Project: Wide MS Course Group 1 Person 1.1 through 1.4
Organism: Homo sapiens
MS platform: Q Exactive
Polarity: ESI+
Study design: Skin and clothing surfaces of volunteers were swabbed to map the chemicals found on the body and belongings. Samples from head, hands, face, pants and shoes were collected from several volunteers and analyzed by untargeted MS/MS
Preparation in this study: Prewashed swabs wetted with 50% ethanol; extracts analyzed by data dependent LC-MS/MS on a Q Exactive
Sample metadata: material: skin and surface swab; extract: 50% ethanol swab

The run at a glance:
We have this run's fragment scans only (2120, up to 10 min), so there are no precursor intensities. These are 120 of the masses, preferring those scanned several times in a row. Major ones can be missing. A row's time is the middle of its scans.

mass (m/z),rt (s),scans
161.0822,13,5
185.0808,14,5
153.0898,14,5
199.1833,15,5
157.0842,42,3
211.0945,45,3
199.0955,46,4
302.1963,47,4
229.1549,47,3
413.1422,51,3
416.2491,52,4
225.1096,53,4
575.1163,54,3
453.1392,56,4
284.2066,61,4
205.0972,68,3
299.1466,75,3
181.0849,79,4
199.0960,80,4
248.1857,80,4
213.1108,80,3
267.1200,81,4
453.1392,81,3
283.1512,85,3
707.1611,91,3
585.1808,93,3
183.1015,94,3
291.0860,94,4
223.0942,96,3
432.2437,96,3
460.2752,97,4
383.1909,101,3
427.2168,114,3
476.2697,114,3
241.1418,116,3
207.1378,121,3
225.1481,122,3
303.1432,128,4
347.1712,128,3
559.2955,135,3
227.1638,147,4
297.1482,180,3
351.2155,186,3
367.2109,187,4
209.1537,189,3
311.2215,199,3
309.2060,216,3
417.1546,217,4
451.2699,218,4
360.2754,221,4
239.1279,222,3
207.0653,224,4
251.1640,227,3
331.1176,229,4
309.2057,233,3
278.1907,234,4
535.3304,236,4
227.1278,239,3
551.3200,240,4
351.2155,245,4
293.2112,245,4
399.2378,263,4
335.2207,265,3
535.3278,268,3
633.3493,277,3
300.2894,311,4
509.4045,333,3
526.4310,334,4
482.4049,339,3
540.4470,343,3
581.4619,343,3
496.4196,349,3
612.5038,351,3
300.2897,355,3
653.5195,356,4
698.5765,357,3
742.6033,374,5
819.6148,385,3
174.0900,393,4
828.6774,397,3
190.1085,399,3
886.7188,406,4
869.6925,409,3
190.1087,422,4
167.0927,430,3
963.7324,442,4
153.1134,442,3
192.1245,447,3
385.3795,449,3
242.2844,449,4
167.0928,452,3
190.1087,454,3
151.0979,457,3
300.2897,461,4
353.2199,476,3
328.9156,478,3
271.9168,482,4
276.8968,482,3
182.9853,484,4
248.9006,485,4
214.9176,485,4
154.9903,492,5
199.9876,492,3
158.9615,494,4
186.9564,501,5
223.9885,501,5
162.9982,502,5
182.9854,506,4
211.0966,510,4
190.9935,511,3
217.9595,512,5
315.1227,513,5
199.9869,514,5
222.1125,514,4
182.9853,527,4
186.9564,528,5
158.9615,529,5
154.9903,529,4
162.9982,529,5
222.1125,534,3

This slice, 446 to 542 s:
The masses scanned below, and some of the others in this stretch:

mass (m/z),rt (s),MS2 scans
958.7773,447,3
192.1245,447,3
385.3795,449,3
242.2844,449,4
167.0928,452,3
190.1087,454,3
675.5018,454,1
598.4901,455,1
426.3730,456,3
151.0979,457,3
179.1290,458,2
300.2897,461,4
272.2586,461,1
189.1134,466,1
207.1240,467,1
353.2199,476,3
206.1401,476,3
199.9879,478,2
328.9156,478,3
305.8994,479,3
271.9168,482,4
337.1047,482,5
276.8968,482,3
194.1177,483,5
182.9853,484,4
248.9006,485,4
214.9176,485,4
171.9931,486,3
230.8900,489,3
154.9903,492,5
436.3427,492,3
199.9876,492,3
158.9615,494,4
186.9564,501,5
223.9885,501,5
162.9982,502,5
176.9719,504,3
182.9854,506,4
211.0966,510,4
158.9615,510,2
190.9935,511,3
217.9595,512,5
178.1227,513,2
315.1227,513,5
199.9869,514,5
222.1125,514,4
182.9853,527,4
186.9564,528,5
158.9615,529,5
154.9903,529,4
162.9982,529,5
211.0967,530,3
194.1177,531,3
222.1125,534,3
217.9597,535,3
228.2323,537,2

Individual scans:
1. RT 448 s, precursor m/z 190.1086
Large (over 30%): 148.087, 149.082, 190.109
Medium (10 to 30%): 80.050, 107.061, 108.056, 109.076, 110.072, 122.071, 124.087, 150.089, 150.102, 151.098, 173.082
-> Ion formula C9H12N5+; adduct and structure open.
Fragment ions: 80.050 C5H6N+ | 107.061 C6H7N2+ (loss of C3H5N3) | 108.056 C5H6N3+ (loss of C4H6N2) | 109.076 C6H9N2+ (loss of C3H3N3) | 110.072 C5H8N3+ (loss of C4H4N2) | 122.071 C6H8N3+ (loss of C3H4N2) | 124.087 C6H10N3+ (loss of C3H2N2) | 148.087 C8H10N3+ (loss of CH2N2) | 149.082 C7H9N4+ (loss of C2H3N) | 150.089 C7H10N4+• | 150.102 C8H12N3+ (loss of CN2) | 151.098 C7H11N4+ (loss of C2HN) | 173.082 C9H9N4+ (loss of NH3) | 190.109 C9H12N5+ (precursor)

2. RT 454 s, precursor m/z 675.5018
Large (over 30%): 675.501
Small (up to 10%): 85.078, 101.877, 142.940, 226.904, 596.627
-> Likely inorganic or metal-containing ion.

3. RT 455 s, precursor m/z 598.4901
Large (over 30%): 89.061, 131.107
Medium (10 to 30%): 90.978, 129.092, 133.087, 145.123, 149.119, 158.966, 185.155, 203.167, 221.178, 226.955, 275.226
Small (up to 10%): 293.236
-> Fragments with one fitting formula: 145.123 C8H17O2+, 131.107 C7H15O2+, 129.092 C7H13O2+.

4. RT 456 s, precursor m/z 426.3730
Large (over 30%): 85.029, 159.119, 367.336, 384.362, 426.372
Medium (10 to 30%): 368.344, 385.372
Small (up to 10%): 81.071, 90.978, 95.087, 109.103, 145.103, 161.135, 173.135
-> Tentative composition C29H48NO+. This scan alone may not settle the call.

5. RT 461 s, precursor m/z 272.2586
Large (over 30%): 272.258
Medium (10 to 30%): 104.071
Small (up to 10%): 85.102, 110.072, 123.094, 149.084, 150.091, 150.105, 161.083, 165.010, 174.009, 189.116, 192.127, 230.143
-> C16H34NO2+; most likely C16H33NO2 as [M+H]+. No structure assigned. Class: Carboxylic acids and derivatives.
Fragment ions: 104.071 C4H10NO2+ | 272.258 C16H34NO2+ (precursor)
Candidates, with the chance of each: 2-(Dodecyldimethylammonio)acetate, CCCCCCCCCCCC[N+](C)(C)CC(=O)[O-] as [M+H]+ (0.43) | Dodecyl methacrylate, C=C(C)C(=O)OCCCCCCCCCCCC as [M+NH4]+ (0.10) | something else (0.47)

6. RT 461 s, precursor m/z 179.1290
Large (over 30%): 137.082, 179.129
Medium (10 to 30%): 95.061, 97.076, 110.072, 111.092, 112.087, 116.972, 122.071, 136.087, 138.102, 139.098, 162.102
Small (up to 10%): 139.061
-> Ion formula C9H15N4+; adduct and structure open.
Fragment ions: 95.061 C5H7N2+ (loss of C4H8N2) | 97.076 C5H9N2+ (loss of C4H6N2) | 110.072 C5H8N3+ (loss of C4H7N) | 111.092 C6H11N2+ (loss of C3H4N2) | 112.087 C5H10N3+ (loss of C4H5N) | 122.071 C6H8N3+ (loss of C3H7N) | 136.087 C7H10N3+ (loss of C2H5N) | 137.082 C6H9N4+ (loss of C3H6) | 138.102 C7H12N3+ (loss of C2H3N) | 139.098 C6H11N4+ (loss of C3H4) | 162.102 C9H12N3+ (loss of NH3) | 179.129 C9H15N4+ (precursor)

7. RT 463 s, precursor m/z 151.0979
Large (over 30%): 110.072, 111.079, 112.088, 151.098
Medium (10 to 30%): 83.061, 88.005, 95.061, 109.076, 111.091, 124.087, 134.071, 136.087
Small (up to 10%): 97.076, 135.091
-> Ion formula C7H11N4+; adduct and structure open.
Fragment ions: 83.061 C4H7N2+ (loss of C3H4N2) | 95.061 C5H7N2+ (loss of C2H4N2) | 97.076 C5H9N2+ (loss of C2H2N2) | 109.076 C6H9N2+ (loss of CH2N2) | 110.072 C5H8N3+ (loss of C2H3N) | 111.091 C6H11N2+ (loss of CN2) | 112.088 C5H10N3+ (loss of C2HN) | 124.087 C6H10N3+ (loss of HCN) | 134.071 C7H8N3+ (loss of NH3) | 151.098 C7H11N4+ (precursor)

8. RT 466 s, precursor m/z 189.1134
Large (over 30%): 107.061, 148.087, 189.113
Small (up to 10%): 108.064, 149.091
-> Ion formula C10H13N4+; adduct and structure open.
Fragment ions: 107.061 C6H7N2+ (loss of C4H6N2) | 148.087 C8H10N3+ (loss of C2H3N) | 189.113 C10H13N4+ (precursor)

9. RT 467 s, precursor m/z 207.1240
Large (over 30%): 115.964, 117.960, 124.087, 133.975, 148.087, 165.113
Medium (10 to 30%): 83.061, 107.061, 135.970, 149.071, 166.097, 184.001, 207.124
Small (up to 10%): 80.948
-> Ion formula C10H15N4O+; adduct and structure open.
Fragment ions: 83.061 C4H7N2+ | 107.061 C6H7N2+ | 124.087 C6H10N3+ (loss of C4H5NO) | 148.087 C8H10N3+ (loss of C2H5NO) | 149.071 C8H9N2O+ (loss of C2H6N2) | 165.113 C8H13N4+ (loss of C2H2O) | 166.097 C8H12N3O+ (loss of C2H3N) | 207.124 C10H15N4O+ (precursor)

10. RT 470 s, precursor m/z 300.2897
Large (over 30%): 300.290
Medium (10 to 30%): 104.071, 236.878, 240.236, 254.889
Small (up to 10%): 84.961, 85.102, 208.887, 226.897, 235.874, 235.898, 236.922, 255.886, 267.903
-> Tentative composition C18H38NO2+.

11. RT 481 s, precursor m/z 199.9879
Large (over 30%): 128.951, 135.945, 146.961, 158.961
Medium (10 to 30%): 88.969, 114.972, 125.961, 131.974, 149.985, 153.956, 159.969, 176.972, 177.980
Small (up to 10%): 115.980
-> Likely inorganic or metal-containing ion.

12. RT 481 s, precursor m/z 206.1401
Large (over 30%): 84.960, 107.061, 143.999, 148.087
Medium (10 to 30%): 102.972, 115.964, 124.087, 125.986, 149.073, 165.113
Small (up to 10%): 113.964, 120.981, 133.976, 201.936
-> Tentative composition C10H16N5+. This scan alone may not settle the call. Some main peaks are unassigned, so the spectrum may be mixed.

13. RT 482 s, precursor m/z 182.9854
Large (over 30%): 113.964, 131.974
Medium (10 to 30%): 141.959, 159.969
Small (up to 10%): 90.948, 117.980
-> Likely inorganic or metal-containing ion.

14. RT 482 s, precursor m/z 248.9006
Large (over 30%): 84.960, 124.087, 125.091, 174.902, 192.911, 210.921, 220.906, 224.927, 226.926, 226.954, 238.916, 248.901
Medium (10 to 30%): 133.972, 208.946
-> Likely inorganic or metal-containing ion.

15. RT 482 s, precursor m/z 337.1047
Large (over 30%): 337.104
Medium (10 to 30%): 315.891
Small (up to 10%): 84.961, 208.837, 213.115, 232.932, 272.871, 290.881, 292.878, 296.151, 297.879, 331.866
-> Ion formula C18H18NaO5+; adduct and structure open. This ion alone may not settle the call.

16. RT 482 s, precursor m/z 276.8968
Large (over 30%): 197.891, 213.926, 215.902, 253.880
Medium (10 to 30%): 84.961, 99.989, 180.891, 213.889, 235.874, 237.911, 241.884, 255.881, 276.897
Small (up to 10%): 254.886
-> Likely inorganic or metal-containing ion.

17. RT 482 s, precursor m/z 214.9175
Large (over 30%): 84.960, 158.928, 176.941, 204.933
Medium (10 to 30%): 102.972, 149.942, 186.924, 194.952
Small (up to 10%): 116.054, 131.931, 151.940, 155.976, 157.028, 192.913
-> Likely inorganic or metal-containing ion.

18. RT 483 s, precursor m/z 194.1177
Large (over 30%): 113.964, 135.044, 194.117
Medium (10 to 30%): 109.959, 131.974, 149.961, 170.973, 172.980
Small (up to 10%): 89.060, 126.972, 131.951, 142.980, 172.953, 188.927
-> Tentative composition C11H16NO2+.

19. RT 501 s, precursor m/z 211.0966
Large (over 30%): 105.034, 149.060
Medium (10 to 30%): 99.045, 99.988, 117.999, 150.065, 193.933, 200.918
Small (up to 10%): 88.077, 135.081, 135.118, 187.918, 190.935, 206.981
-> C11H15O4+; most likely C11H14O4 as [M+H]+. No structure assigned. Class: Benzene and substituted derivatives.
Fragment ions: 105.034 C7H5O+ | 135.081 C9H11O+ (loss of C2H4O3) | 149.060 C9H9O2+ (loss of C2H6O2)
Candidates for C11H14O4 [M+H]+, with the chance of each: 2-(2-Hydroxyethoxy)ethyl benzoate, O=C(OCCOCCO)c1ccccc1 (0.55) | something else (0.45)

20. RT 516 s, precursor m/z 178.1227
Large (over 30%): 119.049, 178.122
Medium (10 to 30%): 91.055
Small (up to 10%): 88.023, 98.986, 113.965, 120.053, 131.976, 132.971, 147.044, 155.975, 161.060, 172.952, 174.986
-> Ion formula C11H16NO+; adduct and structure open.
Fragment ions: 91.055 C7H7+ (loss of C4H9NO) | 119.049 C8H7O+ (loss of C3H9N) | 178.122 C11H16NO+ (precursor)

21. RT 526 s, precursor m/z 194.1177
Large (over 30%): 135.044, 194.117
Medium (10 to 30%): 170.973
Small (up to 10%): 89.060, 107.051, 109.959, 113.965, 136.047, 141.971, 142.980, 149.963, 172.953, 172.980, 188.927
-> Ion formula C11H16NO2+; adduct and structure open.
Fragment ions: 135.044 C8H7O2+ (loss of C3H9N) | 194.117 C11H16NO2+ (precursor)

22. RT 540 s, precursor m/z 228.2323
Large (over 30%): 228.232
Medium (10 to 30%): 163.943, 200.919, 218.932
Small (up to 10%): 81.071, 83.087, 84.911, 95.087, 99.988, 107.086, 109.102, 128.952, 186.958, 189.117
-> Likely inorganic or metal-containing ion. This scan alone may not settle the call.

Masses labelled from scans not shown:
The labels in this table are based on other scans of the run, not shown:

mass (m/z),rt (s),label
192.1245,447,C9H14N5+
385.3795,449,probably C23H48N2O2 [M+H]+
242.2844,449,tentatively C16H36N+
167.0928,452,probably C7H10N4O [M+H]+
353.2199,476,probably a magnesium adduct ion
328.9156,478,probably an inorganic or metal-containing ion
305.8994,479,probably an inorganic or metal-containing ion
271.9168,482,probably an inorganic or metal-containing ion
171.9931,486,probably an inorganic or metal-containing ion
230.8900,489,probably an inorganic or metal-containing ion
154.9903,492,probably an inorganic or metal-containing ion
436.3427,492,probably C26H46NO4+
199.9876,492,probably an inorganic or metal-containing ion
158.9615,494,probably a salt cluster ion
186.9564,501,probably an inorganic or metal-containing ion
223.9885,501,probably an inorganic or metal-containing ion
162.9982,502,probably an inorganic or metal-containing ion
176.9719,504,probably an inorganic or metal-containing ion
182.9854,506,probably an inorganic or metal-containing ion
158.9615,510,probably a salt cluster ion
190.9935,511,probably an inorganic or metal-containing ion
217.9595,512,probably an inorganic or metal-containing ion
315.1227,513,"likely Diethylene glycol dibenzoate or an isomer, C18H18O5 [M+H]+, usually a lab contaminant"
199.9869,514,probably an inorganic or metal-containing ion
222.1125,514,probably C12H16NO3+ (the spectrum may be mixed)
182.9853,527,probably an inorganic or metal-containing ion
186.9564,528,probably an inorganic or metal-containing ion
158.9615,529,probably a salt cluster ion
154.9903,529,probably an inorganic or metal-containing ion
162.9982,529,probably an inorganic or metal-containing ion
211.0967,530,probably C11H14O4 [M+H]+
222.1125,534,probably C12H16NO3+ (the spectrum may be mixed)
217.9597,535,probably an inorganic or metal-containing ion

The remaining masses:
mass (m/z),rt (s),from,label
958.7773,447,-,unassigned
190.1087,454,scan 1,C9H12N5+
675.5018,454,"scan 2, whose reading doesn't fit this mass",unassigned
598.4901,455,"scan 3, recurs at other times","unassigned (perhaps background, or a peak's tail)"
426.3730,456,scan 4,tentatively C29H48NO+
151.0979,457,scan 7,C7H11N4+
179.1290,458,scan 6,C9H15N4+
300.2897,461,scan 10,tentatively C18H38NO2+
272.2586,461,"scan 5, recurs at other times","probably C16H33NO2 [M+H]+ (perhaps background, or a peak's tail)"
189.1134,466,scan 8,C10H13N4+
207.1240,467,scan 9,C10H15N4O+
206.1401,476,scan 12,tentatively C10H16N5+ (the spectrum may be mixed)
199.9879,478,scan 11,probably an inorganic or metal-containing ion
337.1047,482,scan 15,probably C18H18NaO5+
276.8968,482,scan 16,probably an inorganic or metal-containing ion
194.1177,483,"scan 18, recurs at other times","tentatively C11H16NO2+ (perhaps background, or a peak's tail)"
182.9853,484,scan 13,probably an inorganic or metal-containing ion
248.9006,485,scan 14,probably an inorganic or metal-containing ion
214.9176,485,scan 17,probably an inorganic or metal-containing ion
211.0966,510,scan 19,probably C11H14O4 [M+H]+
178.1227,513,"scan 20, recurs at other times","C11H16NO+ (perhaps background, or a peak's tail)"
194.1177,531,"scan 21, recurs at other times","C11H16NO2+ (perhaps background, or a peak's tail)"
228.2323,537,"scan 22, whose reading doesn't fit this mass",unassigned